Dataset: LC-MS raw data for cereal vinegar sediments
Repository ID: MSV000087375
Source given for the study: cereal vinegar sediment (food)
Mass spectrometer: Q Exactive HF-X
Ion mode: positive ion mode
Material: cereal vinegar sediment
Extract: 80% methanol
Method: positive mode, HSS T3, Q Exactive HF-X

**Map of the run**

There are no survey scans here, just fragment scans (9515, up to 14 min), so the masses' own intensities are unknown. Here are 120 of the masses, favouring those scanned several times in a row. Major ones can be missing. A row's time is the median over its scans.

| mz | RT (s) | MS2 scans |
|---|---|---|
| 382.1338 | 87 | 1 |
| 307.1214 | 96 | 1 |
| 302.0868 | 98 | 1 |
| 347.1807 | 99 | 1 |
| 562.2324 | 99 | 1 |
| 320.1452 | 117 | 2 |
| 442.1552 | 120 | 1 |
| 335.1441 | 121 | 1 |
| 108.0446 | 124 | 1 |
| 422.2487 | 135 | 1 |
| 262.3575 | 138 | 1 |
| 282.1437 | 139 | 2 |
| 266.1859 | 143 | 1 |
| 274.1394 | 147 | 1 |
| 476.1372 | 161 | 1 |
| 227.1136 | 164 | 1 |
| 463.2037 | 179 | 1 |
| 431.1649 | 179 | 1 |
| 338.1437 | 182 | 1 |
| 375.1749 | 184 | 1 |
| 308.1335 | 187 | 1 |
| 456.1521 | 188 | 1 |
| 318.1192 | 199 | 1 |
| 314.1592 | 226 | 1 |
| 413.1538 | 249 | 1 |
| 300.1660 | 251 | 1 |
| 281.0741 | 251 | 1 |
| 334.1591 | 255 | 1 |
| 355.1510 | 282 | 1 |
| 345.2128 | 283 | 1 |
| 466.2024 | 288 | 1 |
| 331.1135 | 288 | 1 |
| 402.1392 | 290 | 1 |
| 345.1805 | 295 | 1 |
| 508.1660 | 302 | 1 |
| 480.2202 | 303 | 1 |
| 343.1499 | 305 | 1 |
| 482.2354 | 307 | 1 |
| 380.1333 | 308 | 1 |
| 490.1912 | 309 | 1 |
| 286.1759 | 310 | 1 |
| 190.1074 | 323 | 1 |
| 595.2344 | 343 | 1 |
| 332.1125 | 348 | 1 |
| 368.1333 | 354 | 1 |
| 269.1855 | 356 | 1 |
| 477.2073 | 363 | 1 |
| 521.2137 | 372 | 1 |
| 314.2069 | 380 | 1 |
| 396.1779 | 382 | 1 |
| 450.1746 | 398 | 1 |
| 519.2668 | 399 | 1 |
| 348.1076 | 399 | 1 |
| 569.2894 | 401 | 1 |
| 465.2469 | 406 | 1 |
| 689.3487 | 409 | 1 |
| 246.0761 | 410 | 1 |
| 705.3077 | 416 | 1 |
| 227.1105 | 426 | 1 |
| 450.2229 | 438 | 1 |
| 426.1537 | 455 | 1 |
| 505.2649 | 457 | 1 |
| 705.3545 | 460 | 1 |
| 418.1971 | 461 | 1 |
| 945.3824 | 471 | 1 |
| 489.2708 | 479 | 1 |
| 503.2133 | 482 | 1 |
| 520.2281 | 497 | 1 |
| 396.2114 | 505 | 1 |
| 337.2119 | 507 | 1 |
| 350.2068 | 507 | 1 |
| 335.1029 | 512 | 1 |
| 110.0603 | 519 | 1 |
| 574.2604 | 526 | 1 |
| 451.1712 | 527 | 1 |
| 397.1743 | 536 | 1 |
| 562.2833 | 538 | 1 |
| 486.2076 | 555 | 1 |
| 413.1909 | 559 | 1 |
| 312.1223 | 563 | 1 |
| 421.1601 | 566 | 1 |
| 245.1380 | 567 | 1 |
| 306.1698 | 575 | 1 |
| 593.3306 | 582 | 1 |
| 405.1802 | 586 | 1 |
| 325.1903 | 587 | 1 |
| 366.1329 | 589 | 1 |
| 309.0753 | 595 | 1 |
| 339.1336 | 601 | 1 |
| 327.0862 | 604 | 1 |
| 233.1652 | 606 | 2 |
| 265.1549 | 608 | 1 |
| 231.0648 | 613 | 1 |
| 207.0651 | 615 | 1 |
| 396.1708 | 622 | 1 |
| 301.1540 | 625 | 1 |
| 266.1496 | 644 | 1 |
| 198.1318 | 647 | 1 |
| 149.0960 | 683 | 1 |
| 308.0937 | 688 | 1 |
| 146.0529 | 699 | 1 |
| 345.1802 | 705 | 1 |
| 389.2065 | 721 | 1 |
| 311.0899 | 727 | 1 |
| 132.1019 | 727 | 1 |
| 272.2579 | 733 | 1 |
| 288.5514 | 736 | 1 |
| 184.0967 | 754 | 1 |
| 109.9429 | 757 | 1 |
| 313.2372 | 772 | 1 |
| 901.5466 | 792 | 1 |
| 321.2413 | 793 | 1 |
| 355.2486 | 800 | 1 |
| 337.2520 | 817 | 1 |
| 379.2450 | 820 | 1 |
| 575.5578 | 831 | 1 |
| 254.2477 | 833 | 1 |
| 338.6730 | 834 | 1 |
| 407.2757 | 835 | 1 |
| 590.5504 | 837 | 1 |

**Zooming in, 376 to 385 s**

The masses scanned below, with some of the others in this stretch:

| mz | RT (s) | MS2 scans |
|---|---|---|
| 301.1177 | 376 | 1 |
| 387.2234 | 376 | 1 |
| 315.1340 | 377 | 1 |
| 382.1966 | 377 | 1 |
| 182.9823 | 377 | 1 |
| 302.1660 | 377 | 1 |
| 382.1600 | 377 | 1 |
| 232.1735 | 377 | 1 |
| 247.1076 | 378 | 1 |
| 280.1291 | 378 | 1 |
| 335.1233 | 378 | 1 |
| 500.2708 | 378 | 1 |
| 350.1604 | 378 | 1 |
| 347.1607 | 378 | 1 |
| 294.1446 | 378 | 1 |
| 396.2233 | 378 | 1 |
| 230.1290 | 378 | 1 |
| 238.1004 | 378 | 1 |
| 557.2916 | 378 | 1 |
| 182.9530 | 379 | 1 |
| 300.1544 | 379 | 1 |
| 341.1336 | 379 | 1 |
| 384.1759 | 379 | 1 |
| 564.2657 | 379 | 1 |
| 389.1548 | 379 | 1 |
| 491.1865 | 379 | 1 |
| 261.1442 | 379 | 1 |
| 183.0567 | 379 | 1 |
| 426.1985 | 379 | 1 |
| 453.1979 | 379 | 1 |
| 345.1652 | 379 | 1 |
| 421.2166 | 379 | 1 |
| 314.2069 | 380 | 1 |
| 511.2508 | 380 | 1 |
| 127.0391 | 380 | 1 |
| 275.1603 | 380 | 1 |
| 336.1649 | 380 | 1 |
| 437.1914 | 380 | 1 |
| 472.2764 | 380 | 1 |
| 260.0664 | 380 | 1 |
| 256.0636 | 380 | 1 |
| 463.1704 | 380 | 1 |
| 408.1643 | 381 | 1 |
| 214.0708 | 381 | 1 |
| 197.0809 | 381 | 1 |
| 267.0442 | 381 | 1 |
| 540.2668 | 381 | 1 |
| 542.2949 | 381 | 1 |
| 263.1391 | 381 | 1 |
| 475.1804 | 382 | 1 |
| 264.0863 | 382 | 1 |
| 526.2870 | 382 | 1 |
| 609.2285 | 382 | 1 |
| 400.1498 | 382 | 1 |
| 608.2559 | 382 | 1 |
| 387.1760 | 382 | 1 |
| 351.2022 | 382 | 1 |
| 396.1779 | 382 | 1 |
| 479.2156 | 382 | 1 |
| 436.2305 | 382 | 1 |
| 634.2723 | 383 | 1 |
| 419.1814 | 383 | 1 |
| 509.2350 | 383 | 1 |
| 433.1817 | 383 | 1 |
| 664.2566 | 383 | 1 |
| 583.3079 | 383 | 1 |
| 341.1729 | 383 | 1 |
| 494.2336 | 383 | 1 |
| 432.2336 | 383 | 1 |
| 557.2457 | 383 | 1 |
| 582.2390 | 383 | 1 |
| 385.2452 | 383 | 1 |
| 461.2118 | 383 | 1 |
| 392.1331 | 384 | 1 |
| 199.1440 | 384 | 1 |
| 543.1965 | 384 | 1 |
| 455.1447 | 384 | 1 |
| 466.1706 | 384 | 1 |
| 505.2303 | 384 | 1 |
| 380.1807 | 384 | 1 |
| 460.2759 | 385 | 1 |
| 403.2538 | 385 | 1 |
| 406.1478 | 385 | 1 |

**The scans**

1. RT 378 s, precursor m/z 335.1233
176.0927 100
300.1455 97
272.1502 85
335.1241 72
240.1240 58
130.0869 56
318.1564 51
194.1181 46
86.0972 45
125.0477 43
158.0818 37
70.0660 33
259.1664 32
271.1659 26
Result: Ion formula probably C16H19N2O6+. This ion alone may not settle the call. Confidence 0.51.
Peak assignments: 70.0660: C4H8N+; 86.0972: C5H12N+; 125.0477: C6H7NO2+•; 130.0869: C6H12NO2+; 158.0818: C7H12NO3+; 176.0927: C7H14NO4+; 194.1181: C11H16NO2+; 335.1241: precursor

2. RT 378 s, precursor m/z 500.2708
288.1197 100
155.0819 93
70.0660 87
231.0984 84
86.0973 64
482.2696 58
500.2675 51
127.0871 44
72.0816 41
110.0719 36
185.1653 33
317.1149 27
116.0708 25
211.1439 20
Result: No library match. Tentative formulas, best first: C22H38N5O8+ 0.12. Low-mass fragments fit 155.0819 C7H11N2O2+, 127.0871 C6H11N2O+, 116.0708 C5H10NO2+, 110.0719 C5H8N3+, 86.0973 C5H12N+, 72.0816 C4H10N+, 70.0660 C4H8N+. Often a marker: 110.0719 (histidine immonium), 86.0973 (leucine or isoleucine immonium), 70.0660 (proline immonium); isomers are possible.

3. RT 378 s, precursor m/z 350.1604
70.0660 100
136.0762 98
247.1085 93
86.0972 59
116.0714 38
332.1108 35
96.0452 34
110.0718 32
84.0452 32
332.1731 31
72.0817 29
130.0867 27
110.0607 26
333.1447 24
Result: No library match. Tentative formulas, best first: C10H30N3O6P2+ 0.19. Low-mass fragments fit 136.0762 C8H10NO+, 130.0867 C6H12NO2+, 116.0714 C5H10NO2+, 110.0718 C5H8N3+, 110.0607 C6H8NO+, 96.0452 C5H6NO+, 86.0972 C5H12N+, 84.0452 C4H6NO+, 72.0817 C4H10N+, 70.0660 C4H8N+. Often a marker: 136.0762 (tyrosine immonium), 110.0718 (histidine immonium), 86.0972 (leucine or isoleucine immonium); isomers are possible.

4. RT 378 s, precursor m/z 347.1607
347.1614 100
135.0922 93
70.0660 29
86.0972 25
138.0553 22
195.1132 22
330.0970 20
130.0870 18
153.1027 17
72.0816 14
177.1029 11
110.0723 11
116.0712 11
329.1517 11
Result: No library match. Tentative formulas, best first: C18H23N2O5+ 0.72. If right, neutral C18H22N2O5, [M+H]+. Assuming C18H23N2O5+: peaks explained: 329.1517 C18H21N2O4+, 195.1132 C10H15N2O2+, 177.1029 C10H13N2O+, 153.1027 C8H13N2O+, 138.0553 C7H8NO2+, 135.0922 C8H11N2+, 130.0870 C6H12NO2+, 116.0712 C5H10NO2+, 86.0972 C5H12N+, 72.0816 C4H10N+, 70.0660 C4H8N+. Mass differences fit H2O to 329.1517.

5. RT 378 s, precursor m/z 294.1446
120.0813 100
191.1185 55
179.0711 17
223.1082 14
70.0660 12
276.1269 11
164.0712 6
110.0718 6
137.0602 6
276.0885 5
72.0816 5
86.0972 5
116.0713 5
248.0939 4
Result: Likely formula C14H19N3O4 ([M+H]+, ion C14H20N3O4+). Confidence 0.99.
Peak assignments: 70.0660: C4H8N+; 72.0816: C4H10N+; 86.0972: C5H12N+; 110.0718: C5H8N3+; 116.0713: C5H10NO2+; 120.0813: C8H10N+; 137.0602: C8H9O2+; 164.0712: C9H10NO2+; 179.0711: C10H11O3+; 191.1185: C11H15N2O+; 223.1082: C11H15N2O3+ loss of C3H5NO

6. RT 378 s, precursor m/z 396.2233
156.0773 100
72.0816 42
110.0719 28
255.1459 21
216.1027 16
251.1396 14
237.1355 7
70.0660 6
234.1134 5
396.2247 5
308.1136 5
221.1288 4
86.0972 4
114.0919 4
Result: Likely formula C18H29N5O5 ([M+H]+, ion C18H30N5O5+). Confidence 1.00.
Peak assignments: 70.0660: C4H8N+; 72.0816: C4H10N+; 86.0972: C5H12N+; 110.0719: C5H8N3+; 156.0773: C6H10N3O2+; 216.1027: C13H14NO2+; 221.1288: C12H17N2O2+; 234.1134: C13H16NO3+; 237.1355: C11H17N4O2+; 251.1396: C13H19N2O3+; 255.1459: C11H19N4O3+; 396.2247: precursor

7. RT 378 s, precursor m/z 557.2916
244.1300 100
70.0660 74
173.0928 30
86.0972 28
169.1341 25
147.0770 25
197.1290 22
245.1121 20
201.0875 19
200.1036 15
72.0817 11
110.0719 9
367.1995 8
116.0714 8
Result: Likely formula C24H40N6O9 ([M+H]+, ion C24H41N6O9+). A better scan would help confirm this. Confidence 0.81.
Peak assignments: 70.0660: C4H8N+; 72.0817: C4H10N+; 86.0972: C5H12N+; 110.0719: C5H8N3+; 116.0714: C5H10NO2+; 147.0770: C5H11N2O3+; 169.1341: C9H17N2O+; 173.0928: C7H13N2O3+; 197.1290: C10H17N2O2+; 200.1036: C8H14N3O3+; 201.0875: C8H13N2O4+; 244.1300: C10H18N3O4+; 245.1121: C8H15N5O4+•; 367.1995: C17H27N4O5+

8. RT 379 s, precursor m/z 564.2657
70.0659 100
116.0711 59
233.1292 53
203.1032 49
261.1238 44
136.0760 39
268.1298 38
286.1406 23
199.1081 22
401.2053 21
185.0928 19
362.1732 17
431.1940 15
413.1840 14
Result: Likely formula C26H37N5O9 ([M+H]+, ion C26H38N5O9+). Confidence 1.00.
Peak assignments: 70.0659: C4H8N+; 116.0711: C5H10NO2+; 136.0760: C8H10NO+; 185.0928: C8H13N2O3+; 199.1081: C9H15N2O3+; 203.1032: C8H15N2O4+; 233.1292: C13H17N2O2+; 261.1238: C14H17N2O3+; 268.1298: C12H18N3O4+; 286.1406: C12H20N3O5+; 362.1732: C18H24N3O5+; 401.2053: C17H29N4O7+; 431.1940: C21H27N4O6+
Possible structures for C26H37N5O9 [M+H]+ (probability): 0.10 CC(O)C(NC(=O)C1CCCN1C(=O)C(N)Cc1ccc(O)cc1)C(=O)NC(CO)C(=O)N1CCCC1C(=O)O (in silico); 0.90 something else

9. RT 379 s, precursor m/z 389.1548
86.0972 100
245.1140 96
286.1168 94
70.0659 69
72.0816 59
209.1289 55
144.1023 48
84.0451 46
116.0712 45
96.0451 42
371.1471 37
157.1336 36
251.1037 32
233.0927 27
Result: Ion C16H25N2O9+; neutral C16H24N2O9, RDBE 6; structure open.
Peak assignments: 70.0659: C4H8N+; 72.0816: C4H10N+; 84.0451: C4H6NO+; 86.0972: C5H12N+; 96.0451: C5H6NO+; 116.0712: C5H10NO2+; 144.1023: C7H14NO2+; 157.1336: C8H17N2O+; 209.1289: C11H17N2O2+; 245.1140: C10H17N2O5+; 251.1037: C12H15N2O4+; 286.1168: C12H18N2O6+•; 371.1471: C16H23N2O8+ loss of H2O

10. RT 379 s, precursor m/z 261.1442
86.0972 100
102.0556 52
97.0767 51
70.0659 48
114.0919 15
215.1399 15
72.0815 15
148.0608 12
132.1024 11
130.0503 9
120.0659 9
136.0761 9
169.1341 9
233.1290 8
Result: Likely formula C11H20N2O5 ([M+H]+, ion C11H21N2O5+). Confidence 0.99.
Peak assignments: 70.0659: C4H8N+; 72.0815: C4H10N+; 86.0972: C5H12N+; 97.0767: C5H9N2+; 102.0556: C4H8NO2+; 114.0919: C6H12NO+; 120.0659: C4H10NO3+; 130.0503: C5H8NO3+; 132.1024: C6H14NO2+; 136.0761: C8H10NO+; 148.0608: C5H10NO4+; 169.1341: C9H17N2O+ loss of C2H4O4; 215.1399: C10H19N2O3+ loss of CH2O2

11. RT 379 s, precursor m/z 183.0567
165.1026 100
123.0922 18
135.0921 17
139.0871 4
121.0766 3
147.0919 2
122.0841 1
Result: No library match. No confident formula.

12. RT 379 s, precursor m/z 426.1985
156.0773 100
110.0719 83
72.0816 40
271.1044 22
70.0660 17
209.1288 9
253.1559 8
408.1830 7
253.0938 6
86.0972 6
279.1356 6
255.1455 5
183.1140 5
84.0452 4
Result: Likely formula C18H27N5O7 ([M+H]+, ion C18H28N5O7+). Confidence 0.99.
Peak assignments: 70.0660: C4H8N+; 72.0816: C4H10N+; 84.0452: C4H6NO+; 86.0972: C5H12N+; 110.0719: C5H8N3+; 156.0773: C6H10N3O2+; 183.1140: C9H15N2O2+; 209.1288: C11H17N2O2+; 253.0938: C10H13N4O4+; 253.1559: C13H21N2O3+; 271.1044: C10H15N4O5+; 279.1356: C14H19N2O4+

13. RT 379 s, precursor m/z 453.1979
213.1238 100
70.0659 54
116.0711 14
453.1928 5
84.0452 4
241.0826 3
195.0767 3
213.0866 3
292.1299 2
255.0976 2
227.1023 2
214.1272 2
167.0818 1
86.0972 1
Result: Ion formula C20H29N4O8+; adduct and structure open. Confidence 0.97.
Peak assignments: 70.0659: C4H8N+; 116.0711: C5H10NO2+; 213.1238: C10H17N2O3+

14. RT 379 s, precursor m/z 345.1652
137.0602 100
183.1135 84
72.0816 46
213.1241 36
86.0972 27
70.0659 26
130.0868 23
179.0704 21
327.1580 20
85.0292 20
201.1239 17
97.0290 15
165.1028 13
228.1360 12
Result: Ion formula probably C15H25N2O7+. Confidence 0.81.
Peak assignments: 70.0659: C4H8N+; 72.0816: C4H10N+; 85.0292: C4H5O2+; 86.0972: C5H12N+; 97.0290: C5H5O2+; 130.0868: C6H12NO2+; 137.0602: C8H9O2+; 165.1028: C9H13N2O+; 179.0704: C10H11O3+; 183.1135: C9H15N2O2+; 201.1239: C9H17N2O3+; 213.1241: C10H17N2O3+

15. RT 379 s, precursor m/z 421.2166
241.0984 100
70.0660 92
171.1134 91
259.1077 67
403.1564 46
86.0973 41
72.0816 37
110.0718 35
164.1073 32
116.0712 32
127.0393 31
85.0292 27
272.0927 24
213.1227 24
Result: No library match. No confident formula. Low-mass fragments fit 171.1134 C8H15N2O2+, 127.0393 C6H7O3+, 116.0712 C5H10NO2+, 110.0718 C5H8N3+, 86.0973 C5H12N+, 85.0292 C4H5O2+, 72.0816 C4H10N+, 70.0660 C4H8N+. Often a marker: 110.0718 (histidine immonium), 86.0973 (leucine or isoleucine immonium), 70.0660 (proline immonium); isomers are possible.

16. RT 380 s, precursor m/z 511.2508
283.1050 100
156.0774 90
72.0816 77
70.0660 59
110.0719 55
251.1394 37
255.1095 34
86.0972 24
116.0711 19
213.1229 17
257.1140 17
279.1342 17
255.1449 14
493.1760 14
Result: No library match. Tentative formulas, best first: C22H35N6O8+ 0.12. Low-mass fragments fit 156.0774 C6H10N3O2+, 116.0711 C5H10NO2+, 110.0719 C5H8N3+, 86.0972 C5H12N+, 72.0816 C4H10N+, 70.0660 C4H8N+. Often a marker: 110.0719 (histidine immonium), 86.0972 (leucine or isoleucine immonium), 70.0660 (proline immonium); isomers are possible.

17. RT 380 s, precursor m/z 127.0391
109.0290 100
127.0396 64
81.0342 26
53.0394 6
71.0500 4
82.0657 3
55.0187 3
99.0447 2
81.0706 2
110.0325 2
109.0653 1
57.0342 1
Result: Ion formula C6H7O3+; adduct and structure open. Confidence 1.00.
Peak assignments: 53.0394: C4H5+ loss of C2H2O3; 71.0500: C4H7O+ loss of C2O2; 81.0342: C5H5O+ loss of CH2O2; 109.0290: C6H5O2+ loss of H2O; 127.0396: precursor

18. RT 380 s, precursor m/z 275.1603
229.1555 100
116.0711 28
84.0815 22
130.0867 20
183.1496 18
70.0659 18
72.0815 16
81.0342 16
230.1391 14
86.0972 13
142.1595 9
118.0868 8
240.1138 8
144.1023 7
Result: Likely formula C12H22N2O5 ([M+H]+, ion C12H23N2O5+). Confidence 0.99. Class: Carboxylic acids and derivatives.
Peak assignments: 70.0659: C4H8N+; 72.0815: C4H10N+; 81.0342: C5H5O+; 84.0815: C5H10N+; 86.0972: C5H12N+; 116.0711: C5H10NO2+; 118.0868: C5H12NO2+; 130.0867: C6H12NO2+; 142.1595: C9H20N+; 144.1023: C7H14NO2+; 183.1496: C10H19N2O+ loss of C2H4O4; 229.1555: C11H21N2O3+ loss of CH2O2; 230.1391: C11H20NO4+ loss of CH3NO

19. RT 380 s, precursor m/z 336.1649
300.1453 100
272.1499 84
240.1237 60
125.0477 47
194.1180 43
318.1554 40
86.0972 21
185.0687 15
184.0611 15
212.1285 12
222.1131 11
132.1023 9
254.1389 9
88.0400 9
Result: Likely formula C14H25NO8 ([M+H]+, ion C14H26NO8+). Confidence 1.00.
Peak assignments: 86.0972: C5H12N+; 88.0400: C3H6NO2+; 125.0477: C6H7NO2+•; 132.1023: C6H14NO2+; 184.0611: C8H10NO4+; 185.0687: C8H11NO4+•; 194.1180: C11H16NO2+; 212.1285: C11H18NO3+; 222.1131: C12H16NO3+; 240.1237: C12H18NO4+; 254.1389: C13H20NO4+; 272.1499: C13H22NO5+ loss of CH2O2 + H2O; 300.1453: C14H22NO6+ loss of 2 H2O; 318.1554: C14H24NO7+ loss of H2O

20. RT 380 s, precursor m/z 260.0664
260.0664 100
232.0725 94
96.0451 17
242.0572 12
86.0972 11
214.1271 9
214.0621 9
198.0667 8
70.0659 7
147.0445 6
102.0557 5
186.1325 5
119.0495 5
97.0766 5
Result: Likely formula C12H9N3O4 ([M+H]+, ion C12H10N3O4+). Confidence 0.81.
Peak assignments: 96.0451: C5H6NO+; 119.0495: C8H7O+; 147.0445: C9H7O2+; 198.0667: C11H8N3O+ loss of CH2O3; 214.0621: C11H8N3O2+ loss of CH2O2; 232.0725: C11H10N3O3+ loss of CO; 242.0572: C12H8N3O3+ loss of H2O; 260.0664: precursor

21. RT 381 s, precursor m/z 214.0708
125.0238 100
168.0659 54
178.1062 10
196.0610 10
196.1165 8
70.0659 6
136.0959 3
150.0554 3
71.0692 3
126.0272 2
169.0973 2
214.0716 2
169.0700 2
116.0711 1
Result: Likely formula C9H11NO5 ([M+H]+, ion C9H12NO5+). Confidence 0.99.
Peak assignments: 70.0659: C4H8N+; 125.0238: C6H5O3+ loss of C3H7NO2; 168.0659: C8H10NO3+ loss of CH2O2; 196.0610: C9H10NO4+ loss of H2O; 214.0716: precursor
Possible structures for C9H11NO5 [M+H]+ (probability): 0.11 CC(NC(=O)c1ccc(CO)o1)C(=O)O (in silico); 0.89 something else

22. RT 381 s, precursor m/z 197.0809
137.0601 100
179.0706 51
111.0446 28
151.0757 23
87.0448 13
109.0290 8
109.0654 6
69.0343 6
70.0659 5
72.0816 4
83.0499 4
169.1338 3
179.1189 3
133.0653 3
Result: Likely formula C10H12O4 ([M+H]+, ion C10H13O4+). Confidence 0.94.
Peak assignments: 69.0343: C4H5O+; 83.0499: C5H7O+; 87.0448: C4H7O2+; 109.0290: C6H5O2+ loss of C4H8O2; 109.0654: C7H9O+ loss of C3H4O3; 111.0446: C6H7O2+ loss of C4H6O2; 137.0601: C8H9O2+ loss of C2H4O2; 151.0757: C9H11O2+ loss of CH2O2; 179.0706: C10H11O3+ loss of H2O

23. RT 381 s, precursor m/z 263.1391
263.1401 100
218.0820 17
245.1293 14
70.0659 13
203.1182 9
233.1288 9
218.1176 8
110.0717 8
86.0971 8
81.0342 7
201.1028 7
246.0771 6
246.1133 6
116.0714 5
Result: Ion formula probably C14H19N2O3+. May be an in-source fragment. Confidence 0.83.
Peak assignments: 70.0659: C4H8N+; 81.0342: C5H5O+; 86.0971: C5H12N+; 116.0714: C5H10NO2+; 201.1028: C12H13N2O+ loss of C2H6O2; 203.1182: C12H15N2O+ loss of C2H4O2; 218.0820: C12H12NO3+ loss of C2H7N; 218.1176: C13H16NO2+ loss of CH3NO; 233.1288: C13H17N2O2+ loss of CH2O; 245.1293: C14H17N2O2+ loss of H2O; 246.1133: C14H16NO3+ loss of NH3; 263.1401: precursor

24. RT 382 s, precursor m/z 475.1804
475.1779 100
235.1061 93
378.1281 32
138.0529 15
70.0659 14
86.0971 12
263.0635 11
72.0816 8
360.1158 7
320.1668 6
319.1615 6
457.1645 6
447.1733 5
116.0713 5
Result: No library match. No confident formula. Low-mass fragments fit 116.0713 C5H10NO2+, 86.0971 C5H12N+, 72.0816 C4H10N+, 70.0659 C4H8N+.

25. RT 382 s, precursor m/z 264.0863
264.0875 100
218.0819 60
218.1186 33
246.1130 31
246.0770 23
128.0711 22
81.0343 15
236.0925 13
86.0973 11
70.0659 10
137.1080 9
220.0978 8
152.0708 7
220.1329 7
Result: Ion formula C13H14NO5+; adduct and structure open. Confidence 0.98.
Peak assignments: 70.0659: C4H8N+; 81.0343: C5H5O+; 128.0711: C6H10NO2+; 152.0708: C8H10NO2+; 218.0819: C12H12NO3+ loss of CH2O2; 220.0978: C12H14NO3+ loss of CO2; 236.0925: C12H14NO4+ loss of CO; 246.0770: C13H12NO4+ loss of H2O; 264.0875: precursor

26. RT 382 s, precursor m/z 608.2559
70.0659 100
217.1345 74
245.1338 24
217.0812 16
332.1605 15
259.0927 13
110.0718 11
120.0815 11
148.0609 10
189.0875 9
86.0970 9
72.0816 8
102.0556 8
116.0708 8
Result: Likely formula C27H37N5O11 ([M+H]+, ion C27H38N5O11+). Confidence 0.97.
Peak assignments: 70.0659: C4H8N+; 72.0816: C4H10N+; 86.0970: C5H12N+; 102.0556: C4H8NO2+; 110.0718: C5H8N3+; 116.0708: C5H10NO2+; 120.0815: C8H10N+; 148.0609: C5H10NO4+; 189.0875: C7H13N2O4+; 217.0812: C6H11N5O4+•; 217.1345: C13H17N2O+; 245.1338: C19H17+; 259.0927: C10H15N2O6+; 332.1605: C14H24N2O7+•

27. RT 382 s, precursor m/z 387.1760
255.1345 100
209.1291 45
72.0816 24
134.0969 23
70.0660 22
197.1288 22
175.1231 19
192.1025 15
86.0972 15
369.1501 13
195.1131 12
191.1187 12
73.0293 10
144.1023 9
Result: Likely formula C17H26N2O8 ([M+H]+, ion C17H27N2O8+). Confidence 0.95.
Peak assignments: 70.0660: C4H8N+; 72.0816: C4H10N+; 73.0293: C3H5O2+; 86.0972: C5H12N+; 134.0969: C9H12N+; 144.1023: C7H14NO2+; 175.1231: C11H15N2+; 191.1187: C11H15N2O+; 192.1025: C11H14NO2+; 195.1131: C10H15N2O2+; 197.1288: C10H17N2O2+; 209.1291: C11H17N2O2+; 255.1345: C12H19N2O4+

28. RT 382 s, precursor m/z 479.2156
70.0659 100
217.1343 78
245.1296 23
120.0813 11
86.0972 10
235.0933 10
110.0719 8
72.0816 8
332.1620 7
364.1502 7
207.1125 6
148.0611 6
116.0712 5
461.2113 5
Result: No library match. No confident formula. Low-mass fragments fit 148.0611 C5H10NO4+, 120.0813 C8H10N+, 116.0712 C5H10NO2+, 110.0719 C5H8N3+, 86.0972 C5H12N+, 72.0816 C4H10N+, 70.0659 C4H8N+. Often a marker: 70.0659 (proline immonium); isomers are possible.

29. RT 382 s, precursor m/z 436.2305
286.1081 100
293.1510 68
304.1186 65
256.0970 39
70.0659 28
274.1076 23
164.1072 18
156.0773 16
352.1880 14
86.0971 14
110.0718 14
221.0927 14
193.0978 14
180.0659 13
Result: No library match. No confident formula. Low-mass fragments fit 156.0773 C6H10N3O2+, 110.0718 C5H8N3+, 86.0971 C5H12N+, 70.0659 C4H8N+. Often a marker: 70.0659 (proline immonium); isomers are possible.

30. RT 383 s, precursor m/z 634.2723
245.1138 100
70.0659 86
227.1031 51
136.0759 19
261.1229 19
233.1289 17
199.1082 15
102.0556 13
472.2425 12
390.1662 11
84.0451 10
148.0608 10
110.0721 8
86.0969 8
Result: Likely formula C29H39N5O11 ([M+H]+, ion C29H40N5O11+). Confidence 0.99.
Peak assignments: 70.0659: C4H8N+; 84.0451: C4H6NO+; 86.0969: C5H12N+; 102.0556: C4H8NO2+; 110.0721: C5H8N3+; 136.0759: C8H10NO+; 148.0608: C5H10NO4+; 199.1082: C9H15N2O3+; 227.1031: C10H15N2O4+; 233.1289: C13H17N2O2+; 245.1138: C10H17N2O5+; 390.1662: C19H24N3O6+; 472.2425: C20H34N5O8+

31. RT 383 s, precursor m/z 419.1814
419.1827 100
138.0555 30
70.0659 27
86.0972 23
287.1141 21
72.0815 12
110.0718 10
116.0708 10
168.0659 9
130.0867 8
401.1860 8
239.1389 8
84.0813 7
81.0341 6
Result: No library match. No confident formula. Low-mass fragments fit 138.0555 C7H8NO2+, 130.0867 C6H12NO2+, 116.0708 C5H10NO2+, 110.0718 C5H8N3+, 86.0972 C5H12N+, 84.0813 C5H10N+, 81.0341 C5H5O+, 72.0815 C4H10N+, 70.0659 C4H8N+. Often a marker: 110.0718 (histidine immonium), 86.0972 (leucine or isoleucine immonium), 84.0813 (lysine or pipecolate immonium); isomers are possible.

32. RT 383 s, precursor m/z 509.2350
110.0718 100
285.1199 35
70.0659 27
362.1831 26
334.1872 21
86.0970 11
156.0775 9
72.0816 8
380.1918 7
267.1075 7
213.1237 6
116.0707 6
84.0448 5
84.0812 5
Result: Likely formula C22H32N6O8 ([M+H]+, ion C22H33N6O8+). Confidence 0.97. Class: Polypeptides.
Peak assignments: 70.0659: C4H8N+; 72.0816: C4H10N+; 84.0448: C4H6NO+; 84.0812: C5H10N+; 86.0970: C5H12N+; 110.0718: C5H8N3+; 116.0707: C5H10NO2+; 156.0775: C6H10N3O2+; 213.1237: C10H17N2O3+; 285.1199: C11H17N4O5+; 334.1872: C15H28NO7+

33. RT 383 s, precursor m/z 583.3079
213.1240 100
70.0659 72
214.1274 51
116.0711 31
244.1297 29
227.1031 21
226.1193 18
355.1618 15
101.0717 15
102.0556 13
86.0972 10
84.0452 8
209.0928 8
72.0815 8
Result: Likely formula C26H42N6O9 ([M+H]+, ion C26H43N6O9+). Confidence 1.00.
Peak assignments: 70.0659: C4H8N+; 72.0815: C4H10N+; 84.0452: C4H6NO+; 86.0972: C5H12N+; 101.0717: C4H9N2O+; 102.0556: C4H8NO2+; 116.0711: C5H10NO2+; 209.0928: C10H13N2O3+; 213.1240: C10H17N2O3+; 226.1193: C10H16N3O3+; 227.1031: C10H15N2O4+; 244.1297: C10H18N3O4+; 355.1618: C15H23N4O6+

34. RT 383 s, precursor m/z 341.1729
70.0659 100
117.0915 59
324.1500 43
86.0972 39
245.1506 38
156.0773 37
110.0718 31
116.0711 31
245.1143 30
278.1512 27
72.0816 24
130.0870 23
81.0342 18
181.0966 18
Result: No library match. Tentative formulas, best first: C16H26ClN4O2+ 0.10. Low-mass fragments fit 156.0773 C6H10N3O2+, 130.0870 C6H12NO2+, 117.0915 C6H13O2+, 116.0711 C5H10NO2+, 110.0718 C5H8N3+, 86.0972 C5H12N+, 81.0342 C5H5O+, 72.0816 C4H10N+, 70.0659 C4H8N+. Often a marker: 110.0718 (histidine immonium), 86.0972 (leucine or isoleucine immonium), 70.0659 (proline immonium); isomers are possible.

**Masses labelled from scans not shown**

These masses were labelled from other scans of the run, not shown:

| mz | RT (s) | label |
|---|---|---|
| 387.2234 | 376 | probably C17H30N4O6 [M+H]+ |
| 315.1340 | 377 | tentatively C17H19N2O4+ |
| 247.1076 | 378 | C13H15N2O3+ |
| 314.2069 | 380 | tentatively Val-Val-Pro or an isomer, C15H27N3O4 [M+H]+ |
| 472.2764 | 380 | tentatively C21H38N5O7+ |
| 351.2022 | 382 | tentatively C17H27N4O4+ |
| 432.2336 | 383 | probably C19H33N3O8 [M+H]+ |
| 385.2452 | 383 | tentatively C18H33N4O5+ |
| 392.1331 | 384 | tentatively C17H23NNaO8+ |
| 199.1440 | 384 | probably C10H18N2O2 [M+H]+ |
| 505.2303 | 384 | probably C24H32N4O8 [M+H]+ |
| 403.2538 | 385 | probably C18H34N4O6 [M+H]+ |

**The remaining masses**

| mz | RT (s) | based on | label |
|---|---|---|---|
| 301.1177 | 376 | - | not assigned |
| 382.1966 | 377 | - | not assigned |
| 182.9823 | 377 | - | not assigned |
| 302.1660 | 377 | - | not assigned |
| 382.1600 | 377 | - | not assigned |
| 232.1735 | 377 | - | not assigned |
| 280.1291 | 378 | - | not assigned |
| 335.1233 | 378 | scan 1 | tentatively C16H19N2O6+ |
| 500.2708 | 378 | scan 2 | not assigned |
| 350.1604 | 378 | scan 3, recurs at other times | not assigned (perhaps background, or a peak's tail) |
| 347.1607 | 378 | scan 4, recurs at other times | not assigned (perhaps background, or a peak's tail) |
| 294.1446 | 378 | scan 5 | probably C14H19N3O4 [M+H]+ |
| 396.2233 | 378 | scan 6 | probably C18H29N5O5 [M+H]+ |
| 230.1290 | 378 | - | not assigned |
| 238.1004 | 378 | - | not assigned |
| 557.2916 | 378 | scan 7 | probably C24H40N6O9 [M+H]+ |
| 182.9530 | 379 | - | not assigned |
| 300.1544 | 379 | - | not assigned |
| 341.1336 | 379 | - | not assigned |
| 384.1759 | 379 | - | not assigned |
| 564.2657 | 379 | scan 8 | probably C26H37N5O9 [M+H]+ |
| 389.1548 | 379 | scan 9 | C16H25N2O9+ |
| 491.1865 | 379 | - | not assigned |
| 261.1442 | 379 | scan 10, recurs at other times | probably C11H20N2O5 [M+H]+ (perhaps background, or a peak's tail) |
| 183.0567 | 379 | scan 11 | not assigned |
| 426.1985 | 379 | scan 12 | probably C18H27N5O7 [M+H]+ |
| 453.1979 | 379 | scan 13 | C20H29N4O8+ |
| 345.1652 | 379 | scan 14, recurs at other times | tentatively C15H25N2O7+ (perhaps background, or a peak's tail) |
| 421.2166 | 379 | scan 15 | not assigned |
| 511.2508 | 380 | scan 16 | not assigned |
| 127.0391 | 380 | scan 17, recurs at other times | C6H7O3+ (perhaps background, or a peak's tail) |
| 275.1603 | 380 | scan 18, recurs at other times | probably C12H22N2O5 [M+H]+ (perhaps background, or a peak's tail) |
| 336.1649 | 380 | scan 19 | probably C14H25NO8 [M+H]+ |
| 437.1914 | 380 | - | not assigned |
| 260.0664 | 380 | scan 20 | probably C12H9N3O4 [M+H]+ |
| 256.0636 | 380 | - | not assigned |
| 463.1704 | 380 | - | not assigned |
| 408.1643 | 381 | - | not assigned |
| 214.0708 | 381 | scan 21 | probably C9H11NO5 [M+H]+ |
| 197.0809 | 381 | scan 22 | probably C10H12O4 [M+H]+ |
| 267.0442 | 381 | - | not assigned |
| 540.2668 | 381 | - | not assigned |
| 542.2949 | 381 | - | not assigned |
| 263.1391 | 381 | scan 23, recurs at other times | tentatively C14H19N2O3+ (perhaps background, or a peak's tail) |
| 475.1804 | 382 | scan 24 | not assigned |
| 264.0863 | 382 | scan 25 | C13H14NO5+ |
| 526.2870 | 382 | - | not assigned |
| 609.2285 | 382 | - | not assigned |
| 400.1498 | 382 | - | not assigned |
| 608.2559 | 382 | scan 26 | probably C27H37N5O11 [M+H]+ |
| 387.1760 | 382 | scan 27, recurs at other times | probably C17H26N2O8 [M+H]+ (perhaps background, or a peak's tail) |
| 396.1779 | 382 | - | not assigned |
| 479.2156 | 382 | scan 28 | not assigned |
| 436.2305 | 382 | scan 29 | not assigned |
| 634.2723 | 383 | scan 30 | probably C29H39N5O11 [M+H]+ |
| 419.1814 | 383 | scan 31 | not assigned |
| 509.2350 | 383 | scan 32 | probably C22H32N6O8 [M+H]+ |
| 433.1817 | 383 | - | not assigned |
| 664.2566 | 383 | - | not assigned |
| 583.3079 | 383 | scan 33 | probably C26H42N6O9 [M+H]+ |
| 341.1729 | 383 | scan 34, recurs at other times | not assigned (perhaps background, or a peak's tail) |
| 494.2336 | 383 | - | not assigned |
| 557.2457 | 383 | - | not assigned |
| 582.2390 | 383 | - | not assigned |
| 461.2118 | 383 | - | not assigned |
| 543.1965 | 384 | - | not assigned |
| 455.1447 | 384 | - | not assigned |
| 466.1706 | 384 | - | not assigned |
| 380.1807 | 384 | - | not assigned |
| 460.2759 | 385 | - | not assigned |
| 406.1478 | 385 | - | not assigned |